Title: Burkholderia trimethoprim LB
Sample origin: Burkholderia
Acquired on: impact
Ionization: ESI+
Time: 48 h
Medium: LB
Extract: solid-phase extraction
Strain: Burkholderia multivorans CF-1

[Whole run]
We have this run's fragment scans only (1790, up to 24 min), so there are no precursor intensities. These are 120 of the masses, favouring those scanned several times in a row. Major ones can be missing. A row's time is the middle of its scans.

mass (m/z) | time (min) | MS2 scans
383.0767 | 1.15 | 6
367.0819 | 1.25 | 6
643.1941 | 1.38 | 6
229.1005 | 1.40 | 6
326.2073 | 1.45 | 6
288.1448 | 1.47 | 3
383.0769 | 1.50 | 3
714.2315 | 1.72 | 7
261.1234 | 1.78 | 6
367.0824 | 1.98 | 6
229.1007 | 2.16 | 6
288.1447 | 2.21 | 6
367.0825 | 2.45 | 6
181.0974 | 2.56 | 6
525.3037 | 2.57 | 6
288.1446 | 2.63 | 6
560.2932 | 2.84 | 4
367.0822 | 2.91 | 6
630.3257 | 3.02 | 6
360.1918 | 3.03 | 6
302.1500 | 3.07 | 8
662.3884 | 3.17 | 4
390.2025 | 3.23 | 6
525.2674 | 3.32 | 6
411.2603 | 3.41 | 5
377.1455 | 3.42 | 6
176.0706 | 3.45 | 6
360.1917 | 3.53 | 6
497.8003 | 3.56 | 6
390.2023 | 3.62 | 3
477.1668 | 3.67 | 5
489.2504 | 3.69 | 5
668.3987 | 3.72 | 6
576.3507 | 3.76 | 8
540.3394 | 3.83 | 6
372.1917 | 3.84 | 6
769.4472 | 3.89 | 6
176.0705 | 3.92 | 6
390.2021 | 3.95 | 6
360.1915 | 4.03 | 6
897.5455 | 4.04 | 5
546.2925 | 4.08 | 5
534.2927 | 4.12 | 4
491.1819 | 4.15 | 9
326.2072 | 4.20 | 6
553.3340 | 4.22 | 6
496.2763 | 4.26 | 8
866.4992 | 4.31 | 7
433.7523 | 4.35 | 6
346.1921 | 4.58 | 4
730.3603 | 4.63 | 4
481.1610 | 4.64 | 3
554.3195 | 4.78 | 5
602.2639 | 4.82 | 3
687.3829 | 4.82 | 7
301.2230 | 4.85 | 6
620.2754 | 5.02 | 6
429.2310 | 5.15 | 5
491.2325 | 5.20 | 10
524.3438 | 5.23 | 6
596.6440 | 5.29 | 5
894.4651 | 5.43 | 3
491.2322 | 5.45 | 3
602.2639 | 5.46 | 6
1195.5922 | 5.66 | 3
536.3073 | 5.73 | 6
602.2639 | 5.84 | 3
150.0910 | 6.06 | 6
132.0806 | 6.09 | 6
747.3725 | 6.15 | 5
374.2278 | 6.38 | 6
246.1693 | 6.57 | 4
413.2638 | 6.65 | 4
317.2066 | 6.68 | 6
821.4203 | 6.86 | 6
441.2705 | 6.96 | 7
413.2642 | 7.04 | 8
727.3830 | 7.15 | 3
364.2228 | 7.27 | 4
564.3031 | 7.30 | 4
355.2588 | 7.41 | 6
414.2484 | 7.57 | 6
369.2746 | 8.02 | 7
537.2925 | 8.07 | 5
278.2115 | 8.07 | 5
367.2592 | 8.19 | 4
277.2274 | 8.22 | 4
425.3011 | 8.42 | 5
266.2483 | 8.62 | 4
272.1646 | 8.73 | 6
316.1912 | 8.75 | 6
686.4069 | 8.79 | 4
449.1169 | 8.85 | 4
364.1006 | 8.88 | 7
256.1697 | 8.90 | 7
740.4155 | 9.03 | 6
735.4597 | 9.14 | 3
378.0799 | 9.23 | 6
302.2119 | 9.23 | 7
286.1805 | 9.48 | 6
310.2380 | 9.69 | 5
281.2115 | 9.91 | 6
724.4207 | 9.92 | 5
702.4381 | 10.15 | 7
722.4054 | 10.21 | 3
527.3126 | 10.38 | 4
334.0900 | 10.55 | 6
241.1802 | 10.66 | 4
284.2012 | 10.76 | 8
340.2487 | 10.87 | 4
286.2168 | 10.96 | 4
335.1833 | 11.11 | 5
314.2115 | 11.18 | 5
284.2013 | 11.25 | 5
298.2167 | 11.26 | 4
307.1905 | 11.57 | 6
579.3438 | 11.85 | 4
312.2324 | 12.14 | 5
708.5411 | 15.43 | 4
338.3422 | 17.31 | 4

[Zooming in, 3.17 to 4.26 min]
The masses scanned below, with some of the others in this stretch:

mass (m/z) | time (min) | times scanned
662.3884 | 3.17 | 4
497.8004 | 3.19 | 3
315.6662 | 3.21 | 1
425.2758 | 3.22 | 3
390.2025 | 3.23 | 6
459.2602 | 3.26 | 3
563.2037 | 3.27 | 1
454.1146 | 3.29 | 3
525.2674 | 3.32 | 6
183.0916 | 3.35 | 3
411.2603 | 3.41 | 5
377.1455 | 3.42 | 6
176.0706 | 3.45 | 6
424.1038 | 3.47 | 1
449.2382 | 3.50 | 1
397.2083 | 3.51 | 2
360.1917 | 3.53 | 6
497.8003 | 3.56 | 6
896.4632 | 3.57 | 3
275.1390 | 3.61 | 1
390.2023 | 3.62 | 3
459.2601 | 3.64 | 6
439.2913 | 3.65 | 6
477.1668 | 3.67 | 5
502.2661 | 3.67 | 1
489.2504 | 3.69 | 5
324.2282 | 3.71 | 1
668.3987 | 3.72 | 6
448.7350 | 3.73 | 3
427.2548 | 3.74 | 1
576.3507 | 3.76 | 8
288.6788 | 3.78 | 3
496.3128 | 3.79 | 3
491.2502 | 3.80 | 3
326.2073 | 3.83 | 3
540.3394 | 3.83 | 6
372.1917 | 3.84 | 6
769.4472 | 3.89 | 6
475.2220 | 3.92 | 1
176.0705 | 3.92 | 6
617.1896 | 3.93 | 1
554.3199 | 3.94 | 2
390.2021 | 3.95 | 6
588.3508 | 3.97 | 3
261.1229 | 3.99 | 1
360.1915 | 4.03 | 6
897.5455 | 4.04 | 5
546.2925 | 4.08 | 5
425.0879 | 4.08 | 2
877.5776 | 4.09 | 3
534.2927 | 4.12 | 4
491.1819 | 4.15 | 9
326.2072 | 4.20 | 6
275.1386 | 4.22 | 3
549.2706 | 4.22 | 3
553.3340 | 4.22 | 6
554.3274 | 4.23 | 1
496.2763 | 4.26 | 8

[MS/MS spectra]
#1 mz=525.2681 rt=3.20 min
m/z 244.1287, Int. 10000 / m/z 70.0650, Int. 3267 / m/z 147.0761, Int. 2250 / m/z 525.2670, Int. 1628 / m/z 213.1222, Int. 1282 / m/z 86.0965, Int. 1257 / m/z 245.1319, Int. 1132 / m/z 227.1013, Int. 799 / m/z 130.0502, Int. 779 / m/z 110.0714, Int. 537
The ion is C23H37N6O8+. Likely class: Polypeptides.
Assigned peaks: 70.0650 = C4H8N+ | 86.0965 = C5H12N+ | 110.0714 = C5H8N3+ | 130.0502 = C5H8NO3+ | 147.0761 = C5H11N2O3+ | 213.1222 = C8H15N5O2+• | 244.1287 = C10H18N3O4+ | 525.2670 = C23H37N6O8+ precursor

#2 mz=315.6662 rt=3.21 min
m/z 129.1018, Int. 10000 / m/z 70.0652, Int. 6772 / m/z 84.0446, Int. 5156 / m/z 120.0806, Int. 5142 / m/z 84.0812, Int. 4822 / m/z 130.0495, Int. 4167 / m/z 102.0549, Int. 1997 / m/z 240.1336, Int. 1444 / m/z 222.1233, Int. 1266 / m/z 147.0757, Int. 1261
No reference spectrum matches. Formula: undetermined. Small ions: 102.0549 C4H8NO2+, 84.0812 C5H10N+, 84.0446 C4H6NO+, 70.0652 C4H8N+. Possible markers: 84.0812 (lysine or pipecolate immonium), 84.0446 (glutamate or glutamine fragment), 70.0652 (proline immonium).

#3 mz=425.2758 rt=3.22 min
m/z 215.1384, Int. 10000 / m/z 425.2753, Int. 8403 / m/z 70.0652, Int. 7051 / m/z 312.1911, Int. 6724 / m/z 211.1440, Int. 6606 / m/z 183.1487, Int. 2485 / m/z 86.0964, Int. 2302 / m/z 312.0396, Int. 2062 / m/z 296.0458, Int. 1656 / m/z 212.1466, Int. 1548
Likely formula C21H36N4O5 ([M+H]+, ion C21H37N4O5+). Likely class: Polypeptides.
Assigned peaks: 70.0652 = C4H8N+ | 86.0964 = C5H12N+ | 183.1487 = C10H19N2O+ | 211.1440 = C11H19N2O2+ | 215.1384 = C10H19N2O3+ | 312.1911 = C15H26N3O4+ | 425.2753 = C21H37N4O5+ precursor
Chance of each structure for C21H36N4O5 [M+H]+: CCC(C)C(N)C(=O)N1CCCC1C(=O)N1CCCC1C(=O)NC(C(=O)O)C(C)C (in silico) (0.07) | CC(C)CC(N)C(=O)N1CCCC1C(=O)N1CCCC1C(=O)NC(C(=O)O)C(C)C (in silico) (0.06) | not listed (0.87)

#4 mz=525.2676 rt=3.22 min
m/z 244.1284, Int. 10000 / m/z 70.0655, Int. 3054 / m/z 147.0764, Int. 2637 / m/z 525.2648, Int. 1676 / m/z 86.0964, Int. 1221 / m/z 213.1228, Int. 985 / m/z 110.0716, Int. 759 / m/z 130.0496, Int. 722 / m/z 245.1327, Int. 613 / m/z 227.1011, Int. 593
The ion is C23H37N6O8+. Likely class: Polypeptides.
Assigned peaks: 70.0655 = C4H8N+ | 86.0964 = C5H12N+ | 110.0716 = C5H8N3+ | 130.0496 = C5H8NO3+ | 147.0764 = C5H11N2O3+ | 213.1228 = C10H17N2O3+ | 244.1284 = C10H18N3O4+ | 525.2648 = C23H37N6O8+ precursor

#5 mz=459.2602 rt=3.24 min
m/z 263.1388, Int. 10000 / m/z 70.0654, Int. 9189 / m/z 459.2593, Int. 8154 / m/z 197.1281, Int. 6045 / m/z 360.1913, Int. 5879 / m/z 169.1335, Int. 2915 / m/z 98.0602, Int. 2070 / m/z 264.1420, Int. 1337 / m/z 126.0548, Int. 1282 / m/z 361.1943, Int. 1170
Likely formula C24H34N4O5 ([M+H]+, ion C24H35N4O5+). Likely class: Polypeptides.
Assigned peaks: 70.0654 = C4H8N+ | 98.0602 = C5H8NO+ | 126.0548 = C6H8NO2+ | 169.1335 = C9H17N2O+ | 197.1281 = C10H17N2O2+ | 263.1388 = C14H19N2O3+ | 360.1913 = C19H26N3O4+ (loss of C5H9NO) | 459.2593 = C24H35N4O5+ precursor
Chance of each structure for C24H34N4O5 [M+H]+: CC(C)C(N)C(=O)N1CCCC1C(=O)N1CCCC1C(=O)NC(Cc1ccccc1)C(=O)O (in silico) (0.22) | not listed (0.78)

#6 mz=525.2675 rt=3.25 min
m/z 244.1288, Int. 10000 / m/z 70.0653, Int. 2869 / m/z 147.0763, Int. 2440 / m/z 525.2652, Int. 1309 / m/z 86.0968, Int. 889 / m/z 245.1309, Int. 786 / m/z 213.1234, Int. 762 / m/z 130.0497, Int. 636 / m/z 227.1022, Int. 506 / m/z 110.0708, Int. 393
The ion is C23H37N6O8+. Likely class: Polypeptides.
Assigned peaks: 70.0653 = C4H8N+ | 86.0968 = C5H12N+ | 130.0497 = C5H8NO3+ | 147.0763 = C5H11N2O3+ | 213.1234 = C10H17N2O3+ | 227.1022 = C10H15N2O4+ | 244.1288 = C10H18N3O4+ | 525.2652 = C23H37N6O8+ precursor

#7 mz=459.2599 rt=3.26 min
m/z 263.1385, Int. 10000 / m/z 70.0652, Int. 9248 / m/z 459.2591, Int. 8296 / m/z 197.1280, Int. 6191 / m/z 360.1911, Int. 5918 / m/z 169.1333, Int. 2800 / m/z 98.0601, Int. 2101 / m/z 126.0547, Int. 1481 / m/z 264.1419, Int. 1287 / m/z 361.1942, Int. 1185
Likely formula C24H34N4O5 ([M+H]+, ion C24H35N4O5+). Likely class: Polypeptides.
Assigned peaks: 70.0652 = C4H8N+ | 98.0601 = C5H8NO+ | 126.0547 = C6H8NO2+ | 169.1333 = C9H17N2O+ | 197.1280 = C10H17N2O2+ | 263.1385 = C14H19N2O3+ | 360.1911 = C19H26N3O4+ (loss of C5H9NO) | 459.2591 = C24H35N4O5+ precursor
Chance of each structure for C24H34N4O5 [M+H]+: CC(C)C(N)C(=O)N1CCCC1C(=O)N1CCCC1C(=O)NC(Cc1ccccc1)C(=O)O (in silico) (0.22) | not listed (0.78)

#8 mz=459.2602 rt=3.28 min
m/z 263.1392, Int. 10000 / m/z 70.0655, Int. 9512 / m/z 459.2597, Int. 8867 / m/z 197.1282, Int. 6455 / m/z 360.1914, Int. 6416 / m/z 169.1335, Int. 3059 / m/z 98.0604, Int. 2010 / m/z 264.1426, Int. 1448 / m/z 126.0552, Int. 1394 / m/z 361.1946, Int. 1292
Likely formula C24H34N4O5 ([M+H]+, ion C24H35N4O5+). Likely class: Polypeptides.
Assigned peaks: 70.0655 = C4H8N+ | 98.0604 = C5H8NO+ | 126.0552 = C6H8NO2+ | 169.1335 = C9H17N2O+ | 197.1282 = C10H17N2O2+ | 263.1392 = C14H19N2O3+ | 360.1914 = C19H26N3O4+ (loss of C5H9NO) | 459.2597 = C24H35N4O5+ precursor
Chance of each structure for C24H34N4O5 [M+H]+: CC(C)C(N)C(=O)N1CCCC1C(=O)N1CCCC1C(=O)NC(Cc1ccccc1)C(=O)O (in silico) (0.22) | not listed (0.78)

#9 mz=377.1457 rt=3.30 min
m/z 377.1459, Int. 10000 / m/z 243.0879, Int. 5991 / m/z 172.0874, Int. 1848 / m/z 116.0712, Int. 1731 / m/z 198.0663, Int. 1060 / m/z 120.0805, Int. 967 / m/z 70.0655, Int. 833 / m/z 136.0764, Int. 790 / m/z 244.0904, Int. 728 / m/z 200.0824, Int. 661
Riboflavin, Cc1cc2nc3c(=O)[nH]c(=O)nc-3n(CC(O)C(O)C(O)CO)c2cc1C; C17H20N4O6, [M+H]+. No standard was run. Likely class: Pteridines and derivatives.
Assigned peaks: 70.0655 = C4H8N+ | 116.0712 = C5H10NO2+ | 120.0805 = C8H10N+ | 136.0764 = C8H10NO+ | 172.0874 = C10H10N3+ | 198.0663 = C11H8N3O+ | 200.0824 = C11H10N3O+ | 243.0879 = C12H11N4O2+ from *n1c2nc(=O)[nH]c(=O)c-2nc2cc(C)c(C)cc21 | 377.1459 = C17H21N4O6+ precursor
Chance of each structure for C17H20N4O6 [M+H]+: Riboflavin, Cc1cc2nc3c(=O)[nH]c(=O)nc-3n(CC(O)C(O)C(O)CO)c2cc1C (0.91) | not listed (0.09)

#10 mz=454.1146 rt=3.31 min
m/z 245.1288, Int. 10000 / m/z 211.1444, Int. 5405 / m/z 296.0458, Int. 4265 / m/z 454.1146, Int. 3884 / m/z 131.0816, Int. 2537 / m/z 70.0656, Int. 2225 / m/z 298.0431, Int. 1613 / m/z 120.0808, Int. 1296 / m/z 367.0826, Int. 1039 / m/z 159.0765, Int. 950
Likely formula C17H25Cl2N3O7 ([M+H]+, ion C17H26Cl2N3O7+). This scan alone may not settle the call.
Assigned peaks: 70.0656 = C4H8N+ | 120.0808 = C8H10N+ | 131.0816 = C5H11N2O2+ | 159.0765 = C6H11N2O3+ | 211.1444 = C11H19N2O2+ | 245.1288 = C14H17N2O2+ | 296.0458 = C11H16Cl2NO4+ | 298.0431 = C8H13ClN3O7+ | 367.0826 = C14H21Cl2N2O5+ (loss of C3H5NO2) | 454.1146 = C17H26Cl2N3O7+ precursor
Chance of each structure for C17H25Cl2N3O7 [M+H]+: CC(N)C(=O)NC(C)C(=O)NC1C2C(=C(O)OC1(C)C(Cl)Cl)C(=O)CC(O)C2O (in silico) (0.07) | CC(N)C(=O)CC(NC1C2C(C(=O)CC(O)C2O)C(=O)OC1(C)C(Cl)Cl)C(N)=O (0.06) | not listed (0.87)

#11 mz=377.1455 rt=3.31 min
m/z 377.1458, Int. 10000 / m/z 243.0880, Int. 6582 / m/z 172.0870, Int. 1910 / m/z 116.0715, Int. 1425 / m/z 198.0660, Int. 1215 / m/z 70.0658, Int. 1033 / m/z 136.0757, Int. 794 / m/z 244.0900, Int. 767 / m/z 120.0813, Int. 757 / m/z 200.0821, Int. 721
Riboflavin, Cc1cc2nc3c(=O)[nH]c(=O)nc-3n(CC(O)C(O)C(O)CO)c2cc1C; C17H20N4O6, [M+H]+. No standard was run. Likely class: Pteridines and derivatives.
Assigned peaks: 70.0658 = C4H8N+ | 116.0715 = C5H10NO2+ | 120.0813 = C8H10N+ | 136.0757 = C8H10NO+ | 172.0870 = C10H10N3+ | 198.0660 = C11H8N3O+ | 200.0821 = C11H10N3O+ | 243.0880 = C12H11N4O2+ from *n1c2nc(=O)[nH]c(=O)c-2nc2cc(C)c(C)cc21 | 377.1458 = C17H21N4O6+ precursor
Chance of each structure for C17H20N4O6 [M+H]+: Riboflavin, Cc1cc2nc3c(=O)[nH]c(=O)nc-3n(CC(O)C(O)C(O)CO)c2cc1C (0.92) | not listed (0.08)

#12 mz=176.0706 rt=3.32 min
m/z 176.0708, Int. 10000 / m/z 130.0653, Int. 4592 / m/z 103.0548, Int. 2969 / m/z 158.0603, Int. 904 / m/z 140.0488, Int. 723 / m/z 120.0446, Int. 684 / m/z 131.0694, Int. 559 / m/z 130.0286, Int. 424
Likely formula C10H9NO2 ([M+H]+, ion C10H10NO2+). Likely class: Quinolines and derivatives.
Assigned peaks: 103.0548 = C8H7+ (loss of C2H3NO2) | 120.0446 = C7H6NO+ (loss of C3H4O) | 130.0653 = C9H8N+ (loss of CH2O2) | 140.0488 = C10H6N+ (loss of 2 H2O) | 158.0603 = C10H8NO+ (loss of H2O) | 176.0708 = C10H10NO2+ precursor
Chance of each structure for C10H9NO2 [M+H]+: 4-hydroxy-3-methyl-1H-quinolin-2-one, Cc1c(O)c2ccccc2[nH]c1=O (0.35) | 7-hydroxy-8-methyl-1H-quinolin-2-one, Cc1c(O)ccc2ccc(=O)[nH]c12 (0.03) | not listed (0.62)

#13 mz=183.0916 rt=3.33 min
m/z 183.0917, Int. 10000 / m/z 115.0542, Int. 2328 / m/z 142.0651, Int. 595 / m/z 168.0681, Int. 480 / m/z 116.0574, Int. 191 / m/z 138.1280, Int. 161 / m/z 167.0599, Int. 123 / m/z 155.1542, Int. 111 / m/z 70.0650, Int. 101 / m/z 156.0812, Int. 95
Harman, Cc1nccc2c1[nH]c1ccccc12; C12H10N2, [M+H]+. No standard was run. Likely class: Harmala alkaloids.
Assigned peaks: 115.0542 = C9H7+ (loss of C3H4N2) | 142.0651 = C10H8N+ (loss of C2H3N) | 156.0812 = C11H10N+ (loss of HCN) | 167.0599 = C11H7N2+ (loss of CH4) | 168.0681 = C11H8N2+• | 183.0917 = C12H11N2+ precursor
Chance of each structure for C12H10N2 [M+H]+: Harman, Cc1nccc2c1[nH]c1ccccc12 (0.92) | not listed (0.08)

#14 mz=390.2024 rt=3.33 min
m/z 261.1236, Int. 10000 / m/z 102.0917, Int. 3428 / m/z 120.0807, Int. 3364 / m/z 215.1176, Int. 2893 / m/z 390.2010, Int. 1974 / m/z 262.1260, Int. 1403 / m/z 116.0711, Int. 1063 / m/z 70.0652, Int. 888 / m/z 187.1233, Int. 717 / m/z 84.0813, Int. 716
Likely formula C20H27N3O5 ([M+H]+, ion C20H28N3O5+).
Assigned peaks: 70.0652 = C4H8N+ | 84.0813 = C5H10N+ | 102.0917 = C5H12NO+ | 116.0711 = C5H10NO2+ | 120.0807 = C8H10N+ | 187.1233 = C12H15N2+ | 215.1176 = C13H15N2O+ | 261.1236 = C14H17N2O3+ | 390.2010 = C20H28N3O5+ precursor
Chance of each structure for C20H27N3O5 [M+H]+: CC(CO)CC(N)C(=O)N1C=CCC1C(=O)NC(Cc1ccccc1)C(=O)O (in silico) (0.11) | not listed (0.89)

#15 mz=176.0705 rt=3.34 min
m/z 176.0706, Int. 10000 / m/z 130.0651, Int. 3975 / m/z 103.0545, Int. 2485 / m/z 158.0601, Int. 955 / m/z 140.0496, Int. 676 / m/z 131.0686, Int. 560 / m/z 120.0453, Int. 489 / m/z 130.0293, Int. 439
Likely formula C10H9NO2 ([M+H]+, ion C10H10NO2+). Likely class: Quinolines and derivatives.
Assigned peaks: 103.0545 = C8H7+ (loss of C2H3NO2) | 120.0453 = C7H6NO+ (loss of C3H4O) | 130.0651 = C9H8N+ (loss of CH2O2) | 140.0496 = C10H6N+ (loss of 2 H2O) | 158.0601 = C10H8NO+ (loss of H2O) | 176.0706 = C10H10NO2+ precursor
Chance of each structure for C10H9NO2 [M+H]+: 4-hydroxy-3-methyl-1H-quinolin-2-one, Cc1c(O)c2ccccc2[nH]c1=O (0.35) | 7-hydroxy-8-methyl-1H-quinolin-2-one, Cc1c(O)ccc2ccc(=O)[nH]c12 (0.03) | not listed (0.62)

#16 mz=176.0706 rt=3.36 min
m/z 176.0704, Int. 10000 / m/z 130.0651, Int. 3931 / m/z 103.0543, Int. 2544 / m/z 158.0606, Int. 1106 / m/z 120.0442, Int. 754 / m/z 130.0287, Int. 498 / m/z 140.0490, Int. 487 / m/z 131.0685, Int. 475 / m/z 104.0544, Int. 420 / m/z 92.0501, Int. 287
Likely formula C10H9NO2 ([M+H]+, ion C10H10NO2+).
Assigned peaks: 92.0501 = C6H6N+ (loss of C4H4O2) | 103.0543 = C8H7+ (loss of C2H3NO2) | 120.0442 = C7H6NO+ (loss of C3H4O) | 130.0651 = C9H8N+ (loss of CH2O2) | 140.0490 = C10H6N+ (loss of 2 H2O) | 158.0606 = C10H8NO+ (loss of H2O) | 176.0704 = C10H10NO2+ precursor
Chance of each structure for C10H9NO2 [M+H]+: 4-hydroxy-3-methyl-1H-quinolin-2-one, Cc1c(O)c2ccccc2[nH]c1=O (0.35) | 7-hydroxy-8-methyl-1H-quinolin-2-one, Cc1c(O)ccc2ccc(=O)[nH]c12 (0.03) | not listed (0.62)

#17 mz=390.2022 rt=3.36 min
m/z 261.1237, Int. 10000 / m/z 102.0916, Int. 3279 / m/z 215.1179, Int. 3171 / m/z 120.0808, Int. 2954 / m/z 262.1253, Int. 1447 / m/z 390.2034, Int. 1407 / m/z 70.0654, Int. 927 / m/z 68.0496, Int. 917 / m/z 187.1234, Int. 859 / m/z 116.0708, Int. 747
Likely formula C20H27N3O5 ([M+H]+, ion C20H28N3O5+). Likely class: Carboxylic acids and derivatives.
Assigned peaks: 68.0496 = C4H6N+ | 70.0654 = C4H8N+ | 102.0916 = C5H12NO+ | 116.0708 = C5H10NO2+ | 120.0808 = C8H10N+ | 187.1234 = C12H15N2+ | 215.1179 = C13H15N2O+ | 261.1237 = C14H17N2O3+ | 390.2034 = C20H28N3O5+ precursor
Chance of each structure for C20H27N3O5 [M+H]+: CC(CO)CC(N)C(=O)N1C=CCC1C(=O)NC(Cc1ccccc1)C(=O)O (in silico) (0.11) | not listed (0.89)

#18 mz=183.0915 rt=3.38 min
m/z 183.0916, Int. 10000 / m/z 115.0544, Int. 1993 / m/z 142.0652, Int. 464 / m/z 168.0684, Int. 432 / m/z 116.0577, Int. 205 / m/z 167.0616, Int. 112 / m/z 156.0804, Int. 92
Harman, Cc1nccc2c1[nH]c1ccccc12; C12H10N2, [M+H]+. No standard was run. Likely class: Harmala alkaloids.
Assigned peaks: 115.0544 = C9H7+ (loss of C3H4N2) | 142.0652 = C10H8N+ (loss of C2H3N) | 156.0804 = C11H10N+ (loss of HCN) | 168.0684 = C11H8N2+• | 183.0916 = C12H11N2+ precursor
Chance of each structure for C12H10N2 [M+H]+: Harman, Cc1nccc2c1[nH]c1ccccc12 (0.93) | not listed (0.07)

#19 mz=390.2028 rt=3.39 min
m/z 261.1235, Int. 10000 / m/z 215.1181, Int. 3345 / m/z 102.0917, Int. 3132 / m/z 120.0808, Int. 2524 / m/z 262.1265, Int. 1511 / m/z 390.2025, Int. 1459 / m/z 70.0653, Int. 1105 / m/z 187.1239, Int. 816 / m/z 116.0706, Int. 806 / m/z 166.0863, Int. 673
Likely formula C20H27N3O5 ([M+H]+, ion C20H28N3O5+). Likely class: Carboxylic acids and derivatives.
Assigned peaks: 70.0653 = C4H8N+ | 102.0917 = C5H12NO+ | 116.0706 = C5H10NO2+ | 120.0808 = C8H10N+ | 166.0863 = C9H12NO2+ | 187.1239 = C12H15N2+ | 215.1181 = C13H15N2O+ | 261.1235 = C14H17N2O3+ | 390.2025 = C20H28N3O5+ precursor
Chance of each structure for C20H27N3O5 [M+H]+: CC(CO)CC(N)C(=O)N1C=CCC1C(=O)NC(Cc1ccccc1)C(=O)O (in silico) (0.11) | not listed (0.89)

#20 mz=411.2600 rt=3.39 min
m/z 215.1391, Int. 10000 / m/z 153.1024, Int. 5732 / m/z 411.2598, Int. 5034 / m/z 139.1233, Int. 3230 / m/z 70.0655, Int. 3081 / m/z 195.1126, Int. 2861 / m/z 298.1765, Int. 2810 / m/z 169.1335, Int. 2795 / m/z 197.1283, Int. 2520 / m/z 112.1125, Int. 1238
Likely formula C20H34N4O5 ([M+H]+, ion C20H35N4O5+).
Assigned peaks: 70.0655 = C4H8N+ | 112.1125 = C7H14N+ | 139.1233 = C8H15N2+ | 153.1024 = C8H13N2O+ | 169.1335 = C9H17N2O+ | 195.1126 = C10H15N2O2+ | 197.1283 = C10H17N2O2+ | 215.1391 = C10H19N2O3+ | 298.1765 = C14H24N3O4+ | 411.2598 = C20H35N4O5+ precursor

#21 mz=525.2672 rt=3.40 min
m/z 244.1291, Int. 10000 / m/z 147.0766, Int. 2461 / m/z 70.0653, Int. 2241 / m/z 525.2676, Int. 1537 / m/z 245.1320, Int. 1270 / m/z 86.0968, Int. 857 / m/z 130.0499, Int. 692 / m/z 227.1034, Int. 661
The ion is C23H37N6O8+.
Assigned peaks: 70.0653 = C4H8N+ | 86.0968 = C5H12N+ | 130.0499 = C5H8NO3+ | 147.0766 = C5H11N2O3+ | 244.1291 = C10H18N3O4+ | 525.2676 = C23H37N6O8+ precursor

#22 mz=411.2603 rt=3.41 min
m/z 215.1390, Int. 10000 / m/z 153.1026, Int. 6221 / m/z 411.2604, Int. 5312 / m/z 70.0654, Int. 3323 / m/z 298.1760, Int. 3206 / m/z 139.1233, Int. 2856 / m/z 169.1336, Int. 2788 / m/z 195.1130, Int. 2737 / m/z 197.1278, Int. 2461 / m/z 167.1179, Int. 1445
Likely formula C20H34N4O5 ([M+H]+, ion C20H35N4O5+).
Assigned peaks: 70.0654 = C4H8N+ | 139.1233 = C8H15N2+ | 153.1026 = C8H13N2O+ | 167.1179 = C9H15N2O+ | 169.1336 = C9H17N2O+ | 195.1130 = C10H15N2O2+ | 197.1278 = C10H17N2O2+ | 215.1390 = C10H19N2O3+ | 298.1760 = C14H24N3O4+ | 411.2604 = C20H35N4O5+ precursor

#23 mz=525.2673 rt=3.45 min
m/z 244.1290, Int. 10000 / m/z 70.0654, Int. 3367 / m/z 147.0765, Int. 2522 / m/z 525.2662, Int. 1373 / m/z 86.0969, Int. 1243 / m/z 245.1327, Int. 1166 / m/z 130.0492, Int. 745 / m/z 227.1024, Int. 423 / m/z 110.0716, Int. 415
The ion is C23H37N6O8+. Likely class: Polypeptides.
Assigned peaks: 70.0654 = C4H8N+ | 86.0969 = C5H12N+ | 110.0716 = C5H8N3+ | 130.0492 = C5H8NO3+ | 147.0765 = C5H11N2O3+ | 227.1024 = C10H15N2O4+ | 244.1290 = C10H18N3O4+ | 525.2662 = C23H37N6O8+ precursor

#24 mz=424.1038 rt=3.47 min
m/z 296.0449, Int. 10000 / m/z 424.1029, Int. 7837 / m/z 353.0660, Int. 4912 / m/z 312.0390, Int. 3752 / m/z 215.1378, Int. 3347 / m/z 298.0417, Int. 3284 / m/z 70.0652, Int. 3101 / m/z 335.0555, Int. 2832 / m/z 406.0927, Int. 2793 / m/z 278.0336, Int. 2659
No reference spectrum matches. Formula: undetermined. Losses from the precursor: H2O to 406.0927. Small ions: 70.0652 C4H8N+. Possible markers: 70.0652 (proline immonium).

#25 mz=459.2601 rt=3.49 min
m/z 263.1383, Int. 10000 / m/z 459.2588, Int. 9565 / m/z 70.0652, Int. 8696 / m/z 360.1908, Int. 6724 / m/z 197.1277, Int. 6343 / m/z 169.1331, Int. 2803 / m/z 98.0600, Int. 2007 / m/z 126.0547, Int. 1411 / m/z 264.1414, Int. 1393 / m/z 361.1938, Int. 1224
Likely formula C24H34N4O5 ([M+H]+, ion C24H35N4O5+). Likely class: Polypeptides.
Assigned peaks: 70.0652 = C4H8N+ | 98.0600 = C5H8NO+ | 126.0547 = C6H8NO2+ | 169.1331 = C9H17N2O+ | 197.1277 = C10H17N2O2+ | 263.1383 = C14H19N2O3+ | 360.1908 = C19H26N3O4+ (loss of C5H9NO) | 459.2588 = C24H35N4O5+ precursor
Chance of each structure for C24H34N4O5 [M+H]+: CC(C)C(N)C(=O)N1CCCC1C(=O)N1CCCC1C(=O)NC(Cc1ccccc1)C(=O)O (in silico) (0.22) | not listed (0.78)

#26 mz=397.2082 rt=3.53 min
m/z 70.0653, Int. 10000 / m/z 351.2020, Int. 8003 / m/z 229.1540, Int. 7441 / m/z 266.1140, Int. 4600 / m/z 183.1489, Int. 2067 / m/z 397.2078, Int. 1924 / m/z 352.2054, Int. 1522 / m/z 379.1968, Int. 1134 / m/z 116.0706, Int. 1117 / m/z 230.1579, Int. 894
Likely formula C18H28N4O6 ([M+H]+, ion C18H29N4O6+). Likely class: Polypeptides.
Assigned peaks: 70.0653 = C4H8N+ | 116.0706 = C5H10NO2+ | 183.1489 = C10H19N2O+ | 229.1540 = C11H21N2O3+ | 266.1140 = C12H16N3O4+ | 351.2020 = C17H27N4O4+ (loss of CH2O2) | 379.1968 = C18H27N4O5+ (loss of H2O) | 397.2078 = C18H29N4O6+ precursor
Chance of each structure for C18H28N4O6 [M+H]+: CCC(C)C(NC(=O)C1CCCN1C(=O)CNC(=O)C1CCC(=O)N1)C(=O)O (in silico) (0.11) | CC(C)CC(NC(=O)C1CCCN1C(=O)CNC(=O)C1CCC(=O)N1)C(=O)O (in silico) (0.03) | not listed (0.86)

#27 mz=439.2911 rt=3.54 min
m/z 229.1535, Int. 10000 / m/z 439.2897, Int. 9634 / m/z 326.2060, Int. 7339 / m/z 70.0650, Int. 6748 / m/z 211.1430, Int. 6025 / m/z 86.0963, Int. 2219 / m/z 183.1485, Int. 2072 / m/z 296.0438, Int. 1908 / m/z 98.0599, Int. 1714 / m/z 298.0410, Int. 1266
Likely formula C22H38N4O5 ([M+H]+, ion C22H39N4O5+).

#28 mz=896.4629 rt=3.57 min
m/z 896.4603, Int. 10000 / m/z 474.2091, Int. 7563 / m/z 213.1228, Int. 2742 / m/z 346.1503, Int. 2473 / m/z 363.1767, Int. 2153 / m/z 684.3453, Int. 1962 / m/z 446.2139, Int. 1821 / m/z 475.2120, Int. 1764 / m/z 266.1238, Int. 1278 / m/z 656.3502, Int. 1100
Best ion formula, uncertain: C42H62N11O11+.
Assigned peaks: 213.1228 = C10H17N2O3+ | 896.4603 = C42H62N11O11+ precursor

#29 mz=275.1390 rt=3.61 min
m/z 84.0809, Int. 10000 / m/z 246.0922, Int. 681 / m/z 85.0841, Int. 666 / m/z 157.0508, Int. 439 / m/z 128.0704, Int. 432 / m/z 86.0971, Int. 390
Best ion formula, uncertain: C15H19N2O3+.
Assigned peaks: 84.0809 = C5H10N+ | 128.0704 = C6H10NO2+

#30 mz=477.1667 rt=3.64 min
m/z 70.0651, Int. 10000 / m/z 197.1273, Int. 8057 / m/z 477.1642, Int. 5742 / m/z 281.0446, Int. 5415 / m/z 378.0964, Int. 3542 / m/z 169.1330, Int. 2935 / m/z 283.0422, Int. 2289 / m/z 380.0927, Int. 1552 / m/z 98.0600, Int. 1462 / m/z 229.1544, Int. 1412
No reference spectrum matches. Formula: undetermined. Small ions: 98.0600 C5H8NO+, 70.0651 C4H8N+. Possible markers: 70.0651 (proline immonium).

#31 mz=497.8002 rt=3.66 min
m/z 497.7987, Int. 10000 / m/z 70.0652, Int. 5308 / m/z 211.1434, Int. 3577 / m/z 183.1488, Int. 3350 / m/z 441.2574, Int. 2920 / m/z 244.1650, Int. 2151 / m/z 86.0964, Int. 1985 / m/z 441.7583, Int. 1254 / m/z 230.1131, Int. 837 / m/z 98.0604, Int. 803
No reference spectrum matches. Formula: undetermined. Small ions: 98.0604 C5H8NO+, 86.0964 C5H12N+, 70.0652 C4H8N+. Possible markers: 86.0964 (leucine or isoleucine immonium), 70.0652 (proline immonium).

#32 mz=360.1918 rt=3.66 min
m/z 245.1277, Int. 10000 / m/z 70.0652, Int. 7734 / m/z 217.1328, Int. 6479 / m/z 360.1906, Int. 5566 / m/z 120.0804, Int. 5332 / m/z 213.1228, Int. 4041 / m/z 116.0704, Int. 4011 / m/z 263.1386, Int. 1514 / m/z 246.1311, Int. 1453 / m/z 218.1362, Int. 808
[M+H]+ of C19H25N3O4; probably Phe-Pro-Pro, NC(Cc1ccccc1)C(=O)N1CCCC1C(=O)N1CCCC1C(=O)O or a near isomer. Likely class: Polypeptides.
Assigned peaks: 70.0652 = C4H8N+ | 116.0704 = C5H10NO2+ | 120.0804 = C8H10N+ | 213.1228 = C10H17N2O3+ | 217.1328 = C13H17N2O+ | 245.1277 = C14H17N2O2+ | 263.1386 = C14H19N2O3+ (loss of C5H7NO) | 360.1906 = C19H26N3O4+ precursor

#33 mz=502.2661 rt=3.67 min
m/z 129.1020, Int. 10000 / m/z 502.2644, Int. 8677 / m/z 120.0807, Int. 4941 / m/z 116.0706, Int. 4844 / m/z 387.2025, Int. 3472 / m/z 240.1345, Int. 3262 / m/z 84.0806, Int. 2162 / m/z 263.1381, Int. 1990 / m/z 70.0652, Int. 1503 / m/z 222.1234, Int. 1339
Likely formula C25H35N5O6 ([M+H]+, ion C25H36N5O6+).
Assigned peaks: 70.0652 = C4H8N+ | 84.0806 = C5H10N+ | 116.0706 = C5H10NO2+ | 120.0807 = C8H10N+ | 129.1020 = C6H13N2O+ | 222.1234 = C11H16N3O2+ | 240.1345 = C11H18N3O3+ | 263.1381 = C14H19N2O3+ | 387.2025 = C20H27N4O4+ | 502.2644 = C25H36N5O6+ precursor
Chance of each structure for C25H35N5O6 [M+H]+: NCCCCC(NC(=O)C1CCC(=O)N1)C(=O)NC(Cc1ccccc1)C(=O)N1CCCC1C(=O)O (in silico) (0.20) | not listed (0.80)

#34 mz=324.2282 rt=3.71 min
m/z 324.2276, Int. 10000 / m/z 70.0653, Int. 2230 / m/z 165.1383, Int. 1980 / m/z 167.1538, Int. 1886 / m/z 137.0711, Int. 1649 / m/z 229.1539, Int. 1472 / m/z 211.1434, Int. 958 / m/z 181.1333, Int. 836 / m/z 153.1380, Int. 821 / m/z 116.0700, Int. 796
The ion is C17H30N3O3+. Likely class: Carboxylic acids and derivatives.
Assigned peaks: 70.0653 = C4H8N+ | 116.0700 = C5H10NO2+ | 137.0711 = C7H9N2O+ | 153.1380 = C9H17N2+ | 165.1383 = C10H17N2+ | 167.1538 = C10H19N2+ | 181.1333 = C10H17N2O+ | 211.1434 = C11H19N2O2+ | 229.1539 = C11H21N2O3+ (loss of C6H9N) | 324.2276 = C17H30N3O3+ precursor

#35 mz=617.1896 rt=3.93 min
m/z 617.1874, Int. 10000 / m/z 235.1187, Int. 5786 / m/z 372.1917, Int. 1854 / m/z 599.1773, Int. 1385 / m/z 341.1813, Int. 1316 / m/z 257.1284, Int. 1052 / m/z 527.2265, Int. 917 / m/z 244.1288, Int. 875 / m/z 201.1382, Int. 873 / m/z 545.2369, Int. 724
Ion C25H31F2N4O12+; neutral C25H30F2N4O12, RDBE 12; structure open.
Assigned peaks: 201.1382 = C13H17N2+ | 244.1288 = C10H18N3O4+ | 599.1773 = C25H29F2N4O11+ (loss of H2O) | 617.1874 = C25H31F2N4O12+ precursor

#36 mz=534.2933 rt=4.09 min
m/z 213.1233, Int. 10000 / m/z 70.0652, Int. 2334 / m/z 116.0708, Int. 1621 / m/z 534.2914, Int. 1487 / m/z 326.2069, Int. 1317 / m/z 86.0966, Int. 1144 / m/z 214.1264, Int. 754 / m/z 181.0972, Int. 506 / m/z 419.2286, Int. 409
Likely formula C26H39N5O7 ([M+H]+, ion C26H40N5O7+).
Assigned peaks: 70.0652 = C4H8N+ | 86.0966 = C5H12N+ | 116.0708 = C5H10NO2+ | 181.0972 = C9H13N2O2+ | 213.1233 = C10H17N2O3+ | 326.2069 = C16H28N3O4+ | 419.2286 = C21H31N4O5+ | 534.2914 = C26H40N5O7+ precursor

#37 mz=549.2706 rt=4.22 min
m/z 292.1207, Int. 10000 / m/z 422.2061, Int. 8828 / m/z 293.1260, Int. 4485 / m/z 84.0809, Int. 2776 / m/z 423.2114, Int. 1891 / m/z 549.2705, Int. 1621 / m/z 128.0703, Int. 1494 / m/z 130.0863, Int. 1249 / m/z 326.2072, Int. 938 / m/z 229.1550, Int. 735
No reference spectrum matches. Formula: undetermined. Small ions: 130.0863 C6H12NO2+, 84.0809 C5H10N+. Possible markers: 84.0809 (lysine or pipecolate immonium).

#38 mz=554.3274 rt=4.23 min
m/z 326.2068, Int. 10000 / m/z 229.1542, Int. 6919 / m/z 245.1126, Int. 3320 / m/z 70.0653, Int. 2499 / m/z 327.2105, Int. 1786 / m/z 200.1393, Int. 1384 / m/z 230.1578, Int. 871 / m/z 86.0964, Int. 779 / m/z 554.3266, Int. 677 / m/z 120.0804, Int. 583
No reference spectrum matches. Formula: undetermined. Small ions: 120.0804 C8H10N+, 86.0964 C5H12N+, 70.0653 C4H8N+. Possible markers: 70.0653 (proline immonium).

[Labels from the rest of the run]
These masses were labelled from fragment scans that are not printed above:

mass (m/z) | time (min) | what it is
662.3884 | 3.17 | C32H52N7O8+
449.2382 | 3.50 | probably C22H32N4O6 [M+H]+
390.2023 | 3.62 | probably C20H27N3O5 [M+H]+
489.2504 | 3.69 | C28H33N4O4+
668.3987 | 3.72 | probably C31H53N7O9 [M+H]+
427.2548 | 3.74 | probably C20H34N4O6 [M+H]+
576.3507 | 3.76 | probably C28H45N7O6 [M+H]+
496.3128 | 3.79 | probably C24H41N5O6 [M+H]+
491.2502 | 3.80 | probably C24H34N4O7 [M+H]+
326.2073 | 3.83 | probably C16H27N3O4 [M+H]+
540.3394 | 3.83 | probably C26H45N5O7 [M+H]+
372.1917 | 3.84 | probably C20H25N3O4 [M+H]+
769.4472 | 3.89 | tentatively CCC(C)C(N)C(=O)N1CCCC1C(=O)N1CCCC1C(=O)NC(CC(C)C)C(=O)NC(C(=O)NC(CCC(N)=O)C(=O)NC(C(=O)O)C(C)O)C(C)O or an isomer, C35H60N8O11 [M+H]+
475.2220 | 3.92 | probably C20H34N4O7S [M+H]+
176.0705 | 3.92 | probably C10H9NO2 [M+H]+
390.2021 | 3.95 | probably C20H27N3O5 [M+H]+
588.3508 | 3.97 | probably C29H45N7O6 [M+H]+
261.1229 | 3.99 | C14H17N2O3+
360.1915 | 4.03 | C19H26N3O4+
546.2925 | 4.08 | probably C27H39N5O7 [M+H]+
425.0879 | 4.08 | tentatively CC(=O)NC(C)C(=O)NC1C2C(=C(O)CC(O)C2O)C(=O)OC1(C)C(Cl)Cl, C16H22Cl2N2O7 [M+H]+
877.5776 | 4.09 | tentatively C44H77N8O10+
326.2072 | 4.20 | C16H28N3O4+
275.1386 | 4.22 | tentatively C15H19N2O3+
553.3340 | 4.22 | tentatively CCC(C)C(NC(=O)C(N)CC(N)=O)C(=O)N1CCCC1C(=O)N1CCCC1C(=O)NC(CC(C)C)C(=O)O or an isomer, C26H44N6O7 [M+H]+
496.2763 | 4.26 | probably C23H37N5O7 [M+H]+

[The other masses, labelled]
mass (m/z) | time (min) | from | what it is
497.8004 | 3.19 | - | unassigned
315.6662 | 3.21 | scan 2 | unassigned
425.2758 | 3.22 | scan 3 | probably C21H36N4O5 [M+H]+
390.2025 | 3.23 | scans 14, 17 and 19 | probably C20H27N3O5 [M+H]+
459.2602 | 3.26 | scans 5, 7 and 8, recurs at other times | probably C24H34N4O5 [M+H]+ (perhaps background, or a peak's tail)
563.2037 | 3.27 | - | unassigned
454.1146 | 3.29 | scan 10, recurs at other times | probably C17H25Cl2N3O7 [M+H]+ (perhaps background, or a peak's tail)
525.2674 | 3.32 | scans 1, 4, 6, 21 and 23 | C23H37N6O8+
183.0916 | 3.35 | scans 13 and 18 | Harman, C12H10N2 [M+H]+
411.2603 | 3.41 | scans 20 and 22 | probably C20H34N4O5 [M+H]+
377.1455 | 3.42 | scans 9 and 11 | Riboflavin, C17H20N4O6 [M+H]+
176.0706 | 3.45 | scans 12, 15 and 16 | probably C10H9NO2 [M+H]+
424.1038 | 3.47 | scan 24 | unassigned
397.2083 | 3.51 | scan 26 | probably C18H28N4O6 [M+H]+
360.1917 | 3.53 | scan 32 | likely Phe-Pro-Pro or an isomer, C19H25N3O4 [M+H]+
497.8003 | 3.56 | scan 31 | unassigned
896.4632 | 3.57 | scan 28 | tentatively C42H62N11O11+
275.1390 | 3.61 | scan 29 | tentatively C15H19N2O3+
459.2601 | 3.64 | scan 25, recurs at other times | probably C24H34N4O5 [M+H]+ (perhaps background, or a peak's tail)
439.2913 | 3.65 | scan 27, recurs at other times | probably C22H38N4O5 [M+H]+ (perhaps background, or a peak's tail)
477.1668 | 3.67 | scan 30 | unassigned
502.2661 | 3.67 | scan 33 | probably C25H35N5O6 [M+H]+
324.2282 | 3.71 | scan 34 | C17H30N3O3+
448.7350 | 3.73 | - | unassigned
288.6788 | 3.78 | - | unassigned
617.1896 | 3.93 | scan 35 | C25H31F2N4O12+
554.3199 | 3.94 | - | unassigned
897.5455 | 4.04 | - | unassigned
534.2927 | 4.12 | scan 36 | probably C26H39N5O7 [M+H]+
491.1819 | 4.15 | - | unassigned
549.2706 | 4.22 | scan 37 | unassigned
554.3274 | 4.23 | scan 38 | unassigned